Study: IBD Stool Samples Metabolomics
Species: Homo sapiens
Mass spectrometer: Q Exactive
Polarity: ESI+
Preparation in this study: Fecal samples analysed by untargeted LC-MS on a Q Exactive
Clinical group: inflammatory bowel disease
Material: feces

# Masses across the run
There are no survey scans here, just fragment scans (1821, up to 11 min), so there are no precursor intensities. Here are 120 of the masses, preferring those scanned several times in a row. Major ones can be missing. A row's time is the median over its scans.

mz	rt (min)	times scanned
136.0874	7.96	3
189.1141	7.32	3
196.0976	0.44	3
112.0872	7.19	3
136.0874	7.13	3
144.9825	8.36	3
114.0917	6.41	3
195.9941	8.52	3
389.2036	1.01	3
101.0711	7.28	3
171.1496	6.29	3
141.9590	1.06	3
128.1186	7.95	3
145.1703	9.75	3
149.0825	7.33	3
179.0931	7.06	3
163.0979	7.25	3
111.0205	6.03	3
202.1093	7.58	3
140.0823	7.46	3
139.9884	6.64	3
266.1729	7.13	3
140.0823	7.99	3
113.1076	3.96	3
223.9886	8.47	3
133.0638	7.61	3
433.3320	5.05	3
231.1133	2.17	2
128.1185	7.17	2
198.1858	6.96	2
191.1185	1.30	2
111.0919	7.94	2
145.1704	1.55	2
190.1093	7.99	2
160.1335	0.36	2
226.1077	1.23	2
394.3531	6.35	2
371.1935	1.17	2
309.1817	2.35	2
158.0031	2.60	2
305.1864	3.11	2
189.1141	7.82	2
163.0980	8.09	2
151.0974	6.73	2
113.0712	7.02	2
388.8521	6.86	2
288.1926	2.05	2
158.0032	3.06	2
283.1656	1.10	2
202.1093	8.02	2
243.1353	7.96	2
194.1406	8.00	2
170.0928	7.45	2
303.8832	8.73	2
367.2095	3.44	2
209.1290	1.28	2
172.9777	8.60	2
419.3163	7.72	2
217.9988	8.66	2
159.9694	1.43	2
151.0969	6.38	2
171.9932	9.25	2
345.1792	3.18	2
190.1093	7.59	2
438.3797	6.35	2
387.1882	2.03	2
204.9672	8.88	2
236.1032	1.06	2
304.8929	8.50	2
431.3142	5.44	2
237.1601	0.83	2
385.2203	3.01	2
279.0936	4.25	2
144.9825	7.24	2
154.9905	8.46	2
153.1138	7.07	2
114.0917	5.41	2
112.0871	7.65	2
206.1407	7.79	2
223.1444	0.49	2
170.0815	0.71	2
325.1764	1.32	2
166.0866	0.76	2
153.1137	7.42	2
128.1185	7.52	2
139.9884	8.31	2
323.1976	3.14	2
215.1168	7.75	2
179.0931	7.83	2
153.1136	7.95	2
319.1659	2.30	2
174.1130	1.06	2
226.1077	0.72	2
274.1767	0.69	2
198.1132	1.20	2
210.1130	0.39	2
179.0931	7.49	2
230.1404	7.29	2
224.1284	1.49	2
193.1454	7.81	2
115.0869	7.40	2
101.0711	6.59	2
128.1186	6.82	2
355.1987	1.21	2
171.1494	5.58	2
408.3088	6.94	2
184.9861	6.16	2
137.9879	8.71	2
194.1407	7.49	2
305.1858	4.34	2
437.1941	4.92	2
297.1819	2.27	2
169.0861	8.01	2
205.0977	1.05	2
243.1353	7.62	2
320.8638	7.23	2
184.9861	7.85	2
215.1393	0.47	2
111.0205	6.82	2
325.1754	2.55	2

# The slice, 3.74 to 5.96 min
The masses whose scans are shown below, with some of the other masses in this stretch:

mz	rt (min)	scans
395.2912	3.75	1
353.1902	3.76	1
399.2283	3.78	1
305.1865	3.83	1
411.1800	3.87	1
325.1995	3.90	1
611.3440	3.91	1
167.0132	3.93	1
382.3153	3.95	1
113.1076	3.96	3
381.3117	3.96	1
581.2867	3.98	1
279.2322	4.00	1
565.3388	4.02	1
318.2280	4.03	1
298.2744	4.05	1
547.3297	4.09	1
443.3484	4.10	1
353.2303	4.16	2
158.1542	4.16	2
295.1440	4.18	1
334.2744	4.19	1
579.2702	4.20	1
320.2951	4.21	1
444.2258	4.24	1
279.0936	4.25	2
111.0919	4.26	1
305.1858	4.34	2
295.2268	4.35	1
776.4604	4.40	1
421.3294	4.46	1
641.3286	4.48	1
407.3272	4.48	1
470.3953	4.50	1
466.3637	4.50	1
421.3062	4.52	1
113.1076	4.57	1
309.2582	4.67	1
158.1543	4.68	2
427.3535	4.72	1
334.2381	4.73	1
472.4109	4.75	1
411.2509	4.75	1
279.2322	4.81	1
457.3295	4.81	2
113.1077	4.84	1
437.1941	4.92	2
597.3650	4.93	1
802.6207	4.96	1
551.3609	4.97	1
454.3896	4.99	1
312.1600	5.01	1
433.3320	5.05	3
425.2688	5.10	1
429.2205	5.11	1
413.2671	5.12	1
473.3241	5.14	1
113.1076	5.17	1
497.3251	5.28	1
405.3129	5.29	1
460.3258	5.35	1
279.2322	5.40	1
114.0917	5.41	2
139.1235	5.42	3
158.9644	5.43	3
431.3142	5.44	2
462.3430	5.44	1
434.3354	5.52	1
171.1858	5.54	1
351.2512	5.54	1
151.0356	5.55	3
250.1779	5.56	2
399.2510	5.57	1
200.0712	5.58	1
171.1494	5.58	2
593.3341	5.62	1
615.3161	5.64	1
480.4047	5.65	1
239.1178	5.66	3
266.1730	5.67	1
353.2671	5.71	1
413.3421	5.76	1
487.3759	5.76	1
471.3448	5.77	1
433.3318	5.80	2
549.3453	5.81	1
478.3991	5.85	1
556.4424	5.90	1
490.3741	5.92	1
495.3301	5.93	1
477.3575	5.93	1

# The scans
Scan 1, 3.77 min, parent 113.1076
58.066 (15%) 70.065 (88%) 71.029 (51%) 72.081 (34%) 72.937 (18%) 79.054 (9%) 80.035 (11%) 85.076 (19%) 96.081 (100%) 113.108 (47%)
Composition C6H13N2+; not identified further. Confidence 1.00.
Fragment ions: 58.066 = C3H8N+ loss of C3H5N; 70.065 = C4H8N+ loss of C2H5N; 72.081 = C4H10N+ loss of C2H3N; 85.076 = C4H9N2+ loss of C2H4; 96.081 = C6H10N+ loss of NH3; 113.108 = C6H13N2+ (precursor)

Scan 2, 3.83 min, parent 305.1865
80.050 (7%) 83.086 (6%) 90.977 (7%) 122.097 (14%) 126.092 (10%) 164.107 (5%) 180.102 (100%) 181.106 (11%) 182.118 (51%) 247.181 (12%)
Best ion formula, uncertain: C17H25N2O3+. This ion alone may not settle the call. Confidence 0.51.
Fragment ions: 80.050 = C5H6N+; 83.086 = C6H11+; 122.097 = C8H12N+; 126.092 = C7H12NO+; 164.107 = C10H14NO+; 180.102 = C10H14NO2+; 182.118 = C10H16NO2+; 247.181 = C15H23N2O+ loss of C2H2O2

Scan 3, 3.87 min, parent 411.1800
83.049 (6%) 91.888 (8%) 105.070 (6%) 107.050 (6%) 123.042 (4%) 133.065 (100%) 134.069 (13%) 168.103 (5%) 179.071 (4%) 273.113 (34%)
Low-mass fragments fit 107.050 C7H7O+, 105.070 C8H9+, 83.049 C5H7O+.

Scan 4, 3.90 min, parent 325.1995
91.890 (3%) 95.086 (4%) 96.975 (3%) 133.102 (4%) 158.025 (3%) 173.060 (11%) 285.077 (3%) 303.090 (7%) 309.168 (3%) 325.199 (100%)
Composition C16H30NaO5+; not identified further. This ion alone may not settle the call.

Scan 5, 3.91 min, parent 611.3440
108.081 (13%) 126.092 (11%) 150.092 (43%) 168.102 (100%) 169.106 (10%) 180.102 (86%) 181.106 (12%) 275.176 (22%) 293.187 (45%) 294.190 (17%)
Likely formula C33H46N4O7 ([M+H]+, ion C33H47N4O7+). Confidence 0.84.
Fragment ions: 108.081 = C7H10N+; 126.092 = C7H12NO+; 150.092 = C9H12NO+; 168.102 = C9H14NO2+; 180.102 = C10H14NO2+; 275.176 = C16H23N2O2+; 293.187 = C16H25N2O3+

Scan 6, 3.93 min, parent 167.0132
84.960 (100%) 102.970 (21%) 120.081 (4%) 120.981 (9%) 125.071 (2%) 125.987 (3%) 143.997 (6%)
Reads as inorganic or metal-containing ion. Confidence 0.80.

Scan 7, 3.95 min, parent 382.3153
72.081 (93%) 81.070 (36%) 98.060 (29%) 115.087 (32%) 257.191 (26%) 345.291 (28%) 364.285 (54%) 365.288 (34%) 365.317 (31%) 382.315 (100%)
Best ion formula, uncertain: C22H41N2O3+. What was isolated is the M+1 isotope of that ion. Confidence 0.60.

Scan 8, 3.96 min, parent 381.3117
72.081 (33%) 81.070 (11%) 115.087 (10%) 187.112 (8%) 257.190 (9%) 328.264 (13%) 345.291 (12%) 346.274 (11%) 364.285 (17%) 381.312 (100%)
Likely formula C22H40N2O3 ([M+H]+, ion C22H41N2O3+). A better scan would help confirm this. Confidence 0.79.
Fragment ions: 72.081 = C4H10N+; 81.070 = C6H9+; 115.087 = C5H11N2O+; 187.112 = C13H15O+; 328.264 = C22H34NO+ loss of 2 H2O + NH3; 345.291 = C22H37N2O+ loss of 2 H2O; 346.274 = C22H36NO2+ loss of H2O + NH3; 364.285 = C22H38NO3+ loss of NH3; 381.312 = C22H41N2O3+ (precursor)

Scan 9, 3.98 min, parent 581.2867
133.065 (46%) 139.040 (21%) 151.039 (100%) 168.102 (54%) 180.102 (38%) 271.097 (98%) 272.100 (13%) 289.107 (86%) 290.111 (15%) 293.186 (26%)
Low-mass fragments fit 139.040 C7H7O3+. Formula candidates: C32H41N2O8+, score 0.20.

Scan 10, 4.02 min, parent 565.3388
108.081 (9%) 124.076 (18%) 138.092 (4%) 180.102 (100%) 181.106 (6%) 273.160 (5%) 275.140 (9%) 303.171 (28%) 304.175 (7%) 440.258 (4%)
Best ion formula, uncertain: C32H45N4O5+. This ion alone may not settle the call. Confidence 0.77.
Fragment ions: 108.081 = C7H10N+; 124.076 = C7H10NO+; 180.102 = C10H14NO2+; 273.160 = C16H21N2O2+; 275.140 = C15H19N2O3+; 303.171 = C17H23N2O3+

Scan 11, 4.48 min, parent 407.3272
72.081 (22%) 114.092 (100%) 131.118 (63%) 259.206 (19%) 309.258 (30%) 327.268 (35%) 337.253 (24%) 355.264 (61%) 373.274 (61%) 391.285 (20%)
Composition C24H43N2O3+; not identified further. A better scan would help confirm this. Confidence 0.90.
Fragment ions: 72.081 = C4H10N+; 114.092 = C6H12NO+; 131.118 = C6H15N2O+; 259.206 = C18H27O+; 309.258 = C23H33+; 327.268 = C23H35O+

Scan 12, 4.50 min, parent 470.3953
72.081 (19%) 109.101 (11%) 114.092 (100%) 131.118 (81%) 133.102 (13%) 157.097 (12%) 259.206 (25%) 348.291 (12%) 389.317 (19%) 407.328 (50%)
Formula candidates: C26H52N3O4+, score 0.76. Top candidate: [M+H]+ of C26H51N3O4. If C26H52N3O4+: peaks explained: 407.328 C24H43N2O3+, 389.317 C24H41N2O2+, 157.097 C7H13N2O2+, 133.102 C10H13+, 131.118 C6H15N2O+, 114.092 C6H12NO+, 109.101 C8H13+, 72.081 C4H10N+. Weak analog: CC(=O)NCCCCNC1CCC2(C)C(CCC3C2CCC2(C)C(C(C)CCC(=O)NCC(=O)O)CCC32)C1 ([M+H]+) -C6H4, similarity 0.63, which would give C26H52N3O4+.

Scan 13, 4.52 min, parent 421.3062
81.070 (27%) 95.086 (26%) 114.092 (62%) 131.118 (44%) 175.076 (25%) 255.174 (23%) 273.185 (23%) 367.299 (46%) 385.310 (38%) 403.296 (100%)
Best ion formula, uncertain: C24H41N2O4+. Confidence 0.57.
Fragment ions: 81.070 = C6H9+; 95.086 = C7H11+; 114.092 = C6H12NO+; 131.118 = C6H15N2O+; 175.076 = C11H11O2+; 273.185 = C18H25O2+; 403.296 = C24H39N2O3+ loss of H2O

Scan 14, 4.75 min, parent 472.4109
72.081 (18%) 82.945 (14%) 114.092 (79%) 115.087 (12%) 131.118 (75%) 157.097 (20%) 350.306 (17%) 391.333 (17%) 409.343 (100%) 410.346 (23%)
Low-mass fragments fit 157.097 C7H13N2O2+, 131.118 C6H15N2O+, 115.087 C5H11N2O+, 114.092 C6H12NO+, 72.081 C4H10N+.

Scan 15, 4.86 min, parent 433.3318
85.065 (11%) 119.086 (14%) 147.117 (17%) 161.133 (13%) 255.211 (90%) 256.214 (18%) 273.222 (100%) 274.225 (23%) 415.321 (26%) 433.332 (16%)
[M+H]+ of C27H44O4; a weak lead is Barbourgenin, CC1C2C(CC3C4CCC5CC(O)CCC5(C)C4CCC32C)OC12CCC(CO)CO2 or something close to it. Confidence 0.50.
Fragment ions: 85.065 = C5H9O+; 119.086 = C9H11+; 147.117 = C11H15+; 161.133 = C12H17+; 255.211 = C19H27+; 273.222 = C19H29O+; 415.321 = C27H43O3+ loss of H2O; 433.332 = C27H45O4+ (precursor)

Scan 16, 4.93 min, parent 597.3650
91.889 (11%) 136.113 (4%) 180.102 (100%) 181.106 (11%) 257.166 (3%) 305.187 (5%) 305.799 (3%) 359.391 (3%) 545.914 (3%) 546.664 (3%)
Tentatively Stercobilinogen, CCC1C(=O)NC(Cc2[nH]c(Cc3[nH]c(CC4NC(=O)C(C)C4CC)c(C)c3CCC(=O)O)c(CCC(=O)O)c2C)C1C (C33H48N4O6, [M+H]+). Confidence 0.68.
Fragment ions: 136.113 = C9H14N+; 180.102 = C10H14NO2+; 305.187 = C17H25N2O3+
Structure candidates for C33H48N4O6 [M+H]+, most likely first: 68% Stercobilinogen, CCC1C(=O)NC(Cc2[nH]c(Cc3[nH]c(CC4NC(=O)C(C)C4CC)c(C)c3CCC(=O)O)c(CCC(=O)O)c2C)C1C; 32% not listed

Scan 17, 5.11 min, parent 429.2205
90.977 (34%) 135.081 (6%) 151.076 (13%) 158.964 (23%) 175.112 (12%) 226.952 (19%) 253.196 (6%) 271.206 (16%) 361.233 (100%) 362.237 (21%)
Low-mass fragments fit 135.081 C9H11O+.

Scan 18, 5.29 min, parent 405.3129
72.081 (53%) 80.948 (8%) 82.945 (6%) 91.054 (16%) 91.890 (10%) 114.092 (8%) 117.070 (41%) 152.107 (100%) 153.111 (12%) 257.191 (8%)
Formula candidates: C24H41N2O3+, score 0.78. Top candidate: [M+H]+ of C24H40N2O3. If C24H41N2O3+: assigned ions: 257.191 C18H25O+, 152.107 C9H14NO+, 117.070 C9H9+, 114.092 C6H12NO+, 91.054 C7H7+, 72.081 C4H10N+.

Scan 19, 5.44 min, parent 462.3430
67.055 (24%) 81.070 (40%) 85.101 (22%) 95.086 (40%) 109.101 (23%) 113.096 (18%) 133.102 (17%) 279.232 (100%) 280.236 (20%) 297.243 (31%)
Best ion formula, uncertain: C24H48NO7+. This ion alone may not settle the call. Confidence 0.64.
Fragment ions: 67.055 = C5H7+; 81.070 = C6H9+; 85.101 = C6H13+; 95.086 = C7H11+; 109.101 = C8H13+; 113.096 = C7H13O+; 133.102 = C10H13+; 297.243 = C18H33O3+

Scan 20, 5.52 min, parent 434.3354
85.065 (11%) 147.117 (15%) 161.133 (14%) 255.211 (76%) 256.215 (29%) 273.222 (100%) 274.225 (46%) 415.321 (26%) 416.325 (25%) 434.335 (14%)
Likely formula C27H44O4 ([M+H]+, ion C27H45O4+). What was isolated is the M+1 isotope of that ion. Confidence 0.89.

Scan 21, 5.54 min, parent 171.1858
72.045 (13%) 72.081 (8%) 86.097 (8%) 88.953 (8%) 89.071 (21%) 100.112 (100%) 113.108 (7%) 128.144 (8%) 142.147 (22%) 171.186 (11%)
Likely formula C10H22N2 ([M+H]+, ion C10H23N2+). Confidence 0.86.
Fragment ions: 72.081 = C4H10N+ loss of C6H13N; 86.097 = C5H12N+ loss of C5H11N; 100.112 = C6H14N+ loss of C4H9N; 113.108 = C6H13N2+ loss of C4H10; 128.144 = C8H18N+ loss of C2H5N; 171.186 = C10H23N2+ (precursor)
Structure candidates for C10H22N2 [M+H]+, most likely first: 17% N,N,N',N'-tetraethylethene-1,2-diamine, CCN(C=CN(CC)CC)CC; 83% not listed

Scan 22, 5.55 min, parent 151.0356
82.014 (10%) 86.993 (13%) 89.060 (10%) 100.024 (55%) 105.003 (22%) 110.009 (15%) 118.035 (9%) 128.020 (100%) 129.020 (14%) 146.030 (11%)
Probably not a sample metabolite as such: magnesium adduct ion, MgC5H7N2O2+. Confidence 0.79.

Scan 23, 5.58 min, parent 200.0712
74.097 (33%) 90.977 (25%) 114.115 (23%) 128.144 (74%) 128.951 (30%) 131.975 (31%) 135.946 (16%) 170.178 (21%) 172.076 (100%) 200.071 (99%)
Best ion formula, uncertain: C12H10NO2+. The call may need more than this one scan. Much of the strong signal is not assigned to this ion.

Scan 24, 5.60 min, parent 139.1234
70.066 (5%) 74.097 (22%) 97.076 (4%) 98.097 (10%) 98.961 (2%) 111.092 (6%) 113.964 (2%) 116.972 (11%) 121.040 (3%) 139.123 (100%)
Best ion formula, uncertain: C8H15N2+. A better scan would help confirm this. Confidence 0.72.
Fragment ions: 70.066 = C4H8N+ loss of C4H7N; 74.097 = C4H12N+ loss of C4H3N; 97.076 = C5H9N2+ loss of C3H6; 98.097 = C6H12N+ loss of C2H3N; 111.092 = C6H11N2+ loss of C2H4; 139.123 = C8H15N2+ (precursor)

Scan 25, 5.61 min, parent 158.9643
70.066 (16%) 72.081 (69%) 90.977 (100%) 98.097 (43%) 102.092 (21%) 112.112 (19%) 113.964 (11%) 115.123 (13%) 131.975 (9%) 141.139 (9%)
Unassigned.

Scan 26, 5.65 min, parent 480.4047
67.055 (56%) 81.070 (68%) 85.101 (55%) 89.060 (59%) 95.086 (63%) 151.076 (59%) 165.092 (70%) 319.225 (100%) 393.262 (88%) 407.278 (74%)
Low-mass fragments fit 165.092 C10H13O2+, 95.086 C7H11+, 89.060 C4H9O2+, 85.101 C6H13+, 81.070 C6H9+, 67.055 C5H7+.

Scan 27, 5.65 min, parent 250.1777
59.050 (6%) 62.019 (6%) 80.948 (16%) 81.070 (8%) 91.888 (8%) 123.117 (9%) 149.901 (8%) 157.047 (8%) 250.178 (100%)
Composition C13H25NNaO2+; not identified further. This ion alone may not settle the call.

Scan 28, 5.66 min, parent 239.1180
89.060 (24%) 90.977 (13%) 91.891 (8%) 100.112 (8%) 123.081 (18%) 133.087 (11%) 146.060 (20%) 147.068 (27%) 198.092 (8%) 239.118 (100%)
Best ion formula, uncertain: C15H15N2O+. A better scan would help confirm this.

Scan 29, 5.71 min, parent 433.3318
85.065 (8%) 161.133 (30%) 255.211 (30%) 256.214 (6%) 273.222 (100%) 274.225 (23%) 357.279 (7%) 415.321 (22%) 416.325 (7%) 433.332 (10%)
[M+H]+ of C27H44O4; a weak lead is Barbourgenin, CC1C2C(CC3C4CCC5CC(O)CCC5(C)C4CCC32C)OC12CCC(CO)CO2 or something close to it. Confidence 0.50.
Fragment ions: 85.065 = C5H9O+; 161.133 = C12H17+; 255.211 = C19H27+; 273.222 = C19H29O+; 357.279 = C24H37O2+ loss of C3H8O2; 415.321 = C27H43O3+ loss of H2O; 433.332 = C27H45O4+ (precursor)

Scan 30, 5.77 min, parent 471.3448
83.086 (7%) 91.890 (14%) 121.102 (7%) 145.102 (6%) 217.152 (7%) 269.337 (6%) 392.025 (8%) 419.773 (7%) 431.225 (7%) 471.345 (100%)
Best ion formula, uncertain: C28H48NaO4+. This ion alone may not settle the call.

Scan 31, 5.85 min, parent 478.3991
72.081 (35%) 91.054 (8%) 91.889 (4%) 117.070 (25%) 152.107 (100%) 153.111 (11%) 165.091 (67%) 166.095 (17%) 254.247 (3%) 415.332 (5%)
Low-mass fragments fit 152.107 C9H14NO+, 117.070 C9H9+, 91.054 C7H7+, 72.081 C4H10N+.

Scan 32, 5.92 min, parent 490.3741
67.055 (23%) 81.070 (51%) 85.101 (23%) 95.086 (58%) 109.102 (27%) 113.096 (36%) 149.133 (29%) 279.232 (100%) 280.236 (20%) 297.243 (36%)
Best ion formula, uncertain: C24H53NNaO7+. This ion alone may not settle the call. Confidence 0.51.
Fragment ions: 67.055 = C5H7+; 81.070 = C6H9+; 85.101 = C6H13+; 95.086 = C7H11+; 109.102 = C8H13+; 113.096 = C7H13O+; 149.133 = C11H17+

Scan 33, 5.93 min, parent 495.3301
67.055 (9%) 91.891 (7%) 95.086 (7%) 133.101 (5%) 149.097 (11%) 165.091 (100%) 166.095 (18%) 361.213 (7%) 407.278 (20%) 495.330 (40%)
Low-mass fragments fit 149.097 C10H13O+, 133.101 C10H13+, 95.086 C7H11+, 67.055 C5H7+.

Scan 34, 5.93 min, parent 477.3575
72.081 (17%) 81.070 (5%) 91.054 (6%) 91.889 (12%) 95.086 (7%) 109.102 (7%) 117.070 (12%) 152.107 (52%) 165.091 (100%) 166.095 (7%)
Best ion formula, uncertain: C29H49O5+. A better scan would help confirm this. Confidence 0.74.
Fragment ions: 81.070 = C6H9+; 91.054 = C7H7+; 95.086 = C7H11+; 109.102 = C8H13+; 117.070 = C9H9+; 165.091 = C10H13O2+

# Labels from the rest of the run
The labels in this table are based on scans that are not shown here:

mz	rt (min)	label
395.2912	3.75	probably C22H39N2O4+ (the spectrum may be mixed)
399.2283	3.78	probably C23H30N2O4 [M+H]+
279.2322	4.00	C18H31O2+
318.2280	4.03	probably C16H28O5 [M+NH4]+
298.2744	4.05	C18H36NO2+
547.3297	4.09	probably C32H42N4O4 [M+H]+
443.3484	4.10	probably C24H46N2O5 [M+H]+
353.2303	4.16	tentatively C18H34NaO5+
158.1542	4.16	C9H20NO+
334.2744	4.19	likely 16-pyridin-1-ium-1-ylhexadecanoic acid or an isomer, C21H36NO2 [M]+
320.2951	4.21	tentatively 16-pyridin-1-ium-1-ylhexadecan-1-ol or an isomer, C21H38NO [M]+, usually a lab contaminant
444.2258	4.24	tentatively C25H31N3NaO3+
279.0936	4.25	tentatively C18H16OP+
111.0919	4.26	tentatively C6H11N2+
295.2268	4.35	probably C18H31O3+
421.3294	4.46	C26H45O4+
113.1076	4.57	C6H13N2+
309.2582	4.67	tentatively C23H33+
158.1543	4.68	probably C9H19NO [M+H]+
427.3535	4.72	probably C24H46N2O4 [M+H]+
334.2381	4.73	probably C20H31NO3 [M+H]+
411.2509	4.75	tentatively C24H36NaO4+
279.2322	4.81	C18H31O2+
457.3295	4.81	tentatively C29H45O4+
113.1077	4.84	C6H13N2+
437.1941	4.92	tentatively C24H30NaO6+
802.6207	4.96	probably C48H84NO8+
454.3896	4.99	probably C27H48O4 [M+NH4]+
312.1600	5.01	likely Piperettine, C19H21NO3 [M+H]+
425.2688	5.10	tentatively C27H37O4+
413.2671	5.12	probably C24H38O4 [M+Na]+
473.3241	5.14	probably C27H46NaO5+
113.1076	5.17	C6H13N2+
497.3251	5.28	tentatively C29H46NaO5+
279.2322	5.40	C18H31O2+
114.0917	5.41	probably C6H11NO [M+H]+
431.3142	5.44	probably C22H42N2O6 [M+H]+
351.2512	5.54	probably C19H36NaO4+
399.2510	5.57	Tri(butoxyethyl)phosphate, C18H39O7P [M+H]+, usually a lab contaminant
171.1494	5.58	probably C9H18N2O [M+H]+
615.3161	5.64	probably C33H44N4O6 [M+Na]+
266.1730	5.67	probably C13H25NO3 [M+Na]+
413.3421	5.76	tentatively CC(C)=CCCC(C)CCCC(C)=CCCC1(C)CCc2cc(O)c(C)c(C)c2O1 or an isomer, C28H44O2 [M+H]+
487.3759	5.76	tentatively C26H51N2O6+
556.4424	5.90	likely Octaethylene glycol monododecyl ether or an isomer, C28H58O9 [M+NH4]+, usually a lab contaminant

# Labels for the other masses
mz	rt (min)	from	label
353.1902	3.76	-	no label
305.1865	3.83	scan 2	tentatively C17H25N2O3+
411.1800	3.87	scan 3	no label
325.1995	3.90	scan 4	probably C16H30NaO5+
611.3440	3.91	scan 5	probably C33H46N4O7 [M+H]+
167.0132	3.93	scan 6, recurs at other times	probably an inorganic or metal-containing ion (perhaps background, or a peak's tail)
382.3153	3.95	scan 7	perhaps an isotope peak of C22H41N2O3+
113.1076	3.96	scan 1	C6H13N2+
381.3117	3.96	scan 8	probably C22H40N2O3 [M+H]+
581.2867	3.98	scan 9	no label
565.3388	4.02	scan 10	tentatively C32H45N4O5+
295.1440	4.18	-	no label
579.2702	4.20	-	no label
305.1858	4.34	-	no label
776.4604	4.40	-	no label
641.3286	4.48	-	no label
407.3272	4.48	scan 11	probably C24H43N2O3+
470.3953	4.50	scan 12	no label
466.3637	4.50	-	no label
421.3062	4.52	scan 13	tentatively C24H41N2O4+
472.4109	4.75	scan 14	no label
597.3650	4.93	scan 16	tentatively Stercobilinogen, C33H48N4O6 [M+H]+
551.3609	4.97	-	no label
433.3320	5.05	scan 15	tentatively Barbourgenin or an isomer, C27H44O4 [M+H]+
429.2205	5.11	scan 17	no label
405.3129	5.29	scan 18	no label
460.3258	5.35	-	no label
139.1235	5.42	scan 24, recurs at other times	tentatively C8H15N2+ (perhaps background, or a peak's tail)
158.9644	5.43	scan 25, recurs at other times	no label (perhaps background, or a peak's tail)
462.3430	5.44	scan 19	tentatively C24H48NO7+
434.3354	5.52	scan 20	perhaps an isotope peak of C27H45O4+
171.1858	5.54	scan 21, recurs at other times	probably C10H22N2 [M+H]+ (perhaps background, or a peak's tail)
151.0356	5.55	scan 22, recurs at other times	probably a magnesium adduct ion (perhaps background, or a peak's tail)
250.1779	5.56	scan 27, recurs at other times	probably C13H25NNaO2+ (perhaps background, or a peak's tail)
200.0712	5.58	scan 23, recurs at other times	tentatively C12H10NO2+ (the spectrum may be mixed) (perhaps background, or a peak's tail)
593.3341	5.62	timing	probably [M+H]+ of the molecule that gives 615.3161 (C33H44N4O6)
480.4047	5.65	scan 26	no label
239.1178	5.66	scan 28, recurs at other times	tentatively C15H15N2O+ (perhaps background, or a peak's tail)
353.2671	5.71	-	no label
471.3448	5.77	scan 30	tentatively C28H48NaO4+
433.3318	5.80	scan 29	tentatively Barbourgenin or an isomer, C27H44O4 [M+H]+
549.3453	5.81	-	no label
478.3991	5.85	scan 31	no label
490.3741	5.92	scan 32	tentatively C24H53NNaO7+
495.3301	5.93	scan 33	no label
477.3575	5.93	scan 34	tentatively C29H49O5+

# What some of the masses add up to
- At 5.64 min, 2 masses probably come from one molecule, C33H44N4O6: 615.3161 [M+Na]+ and 593.3341 [M+H]+.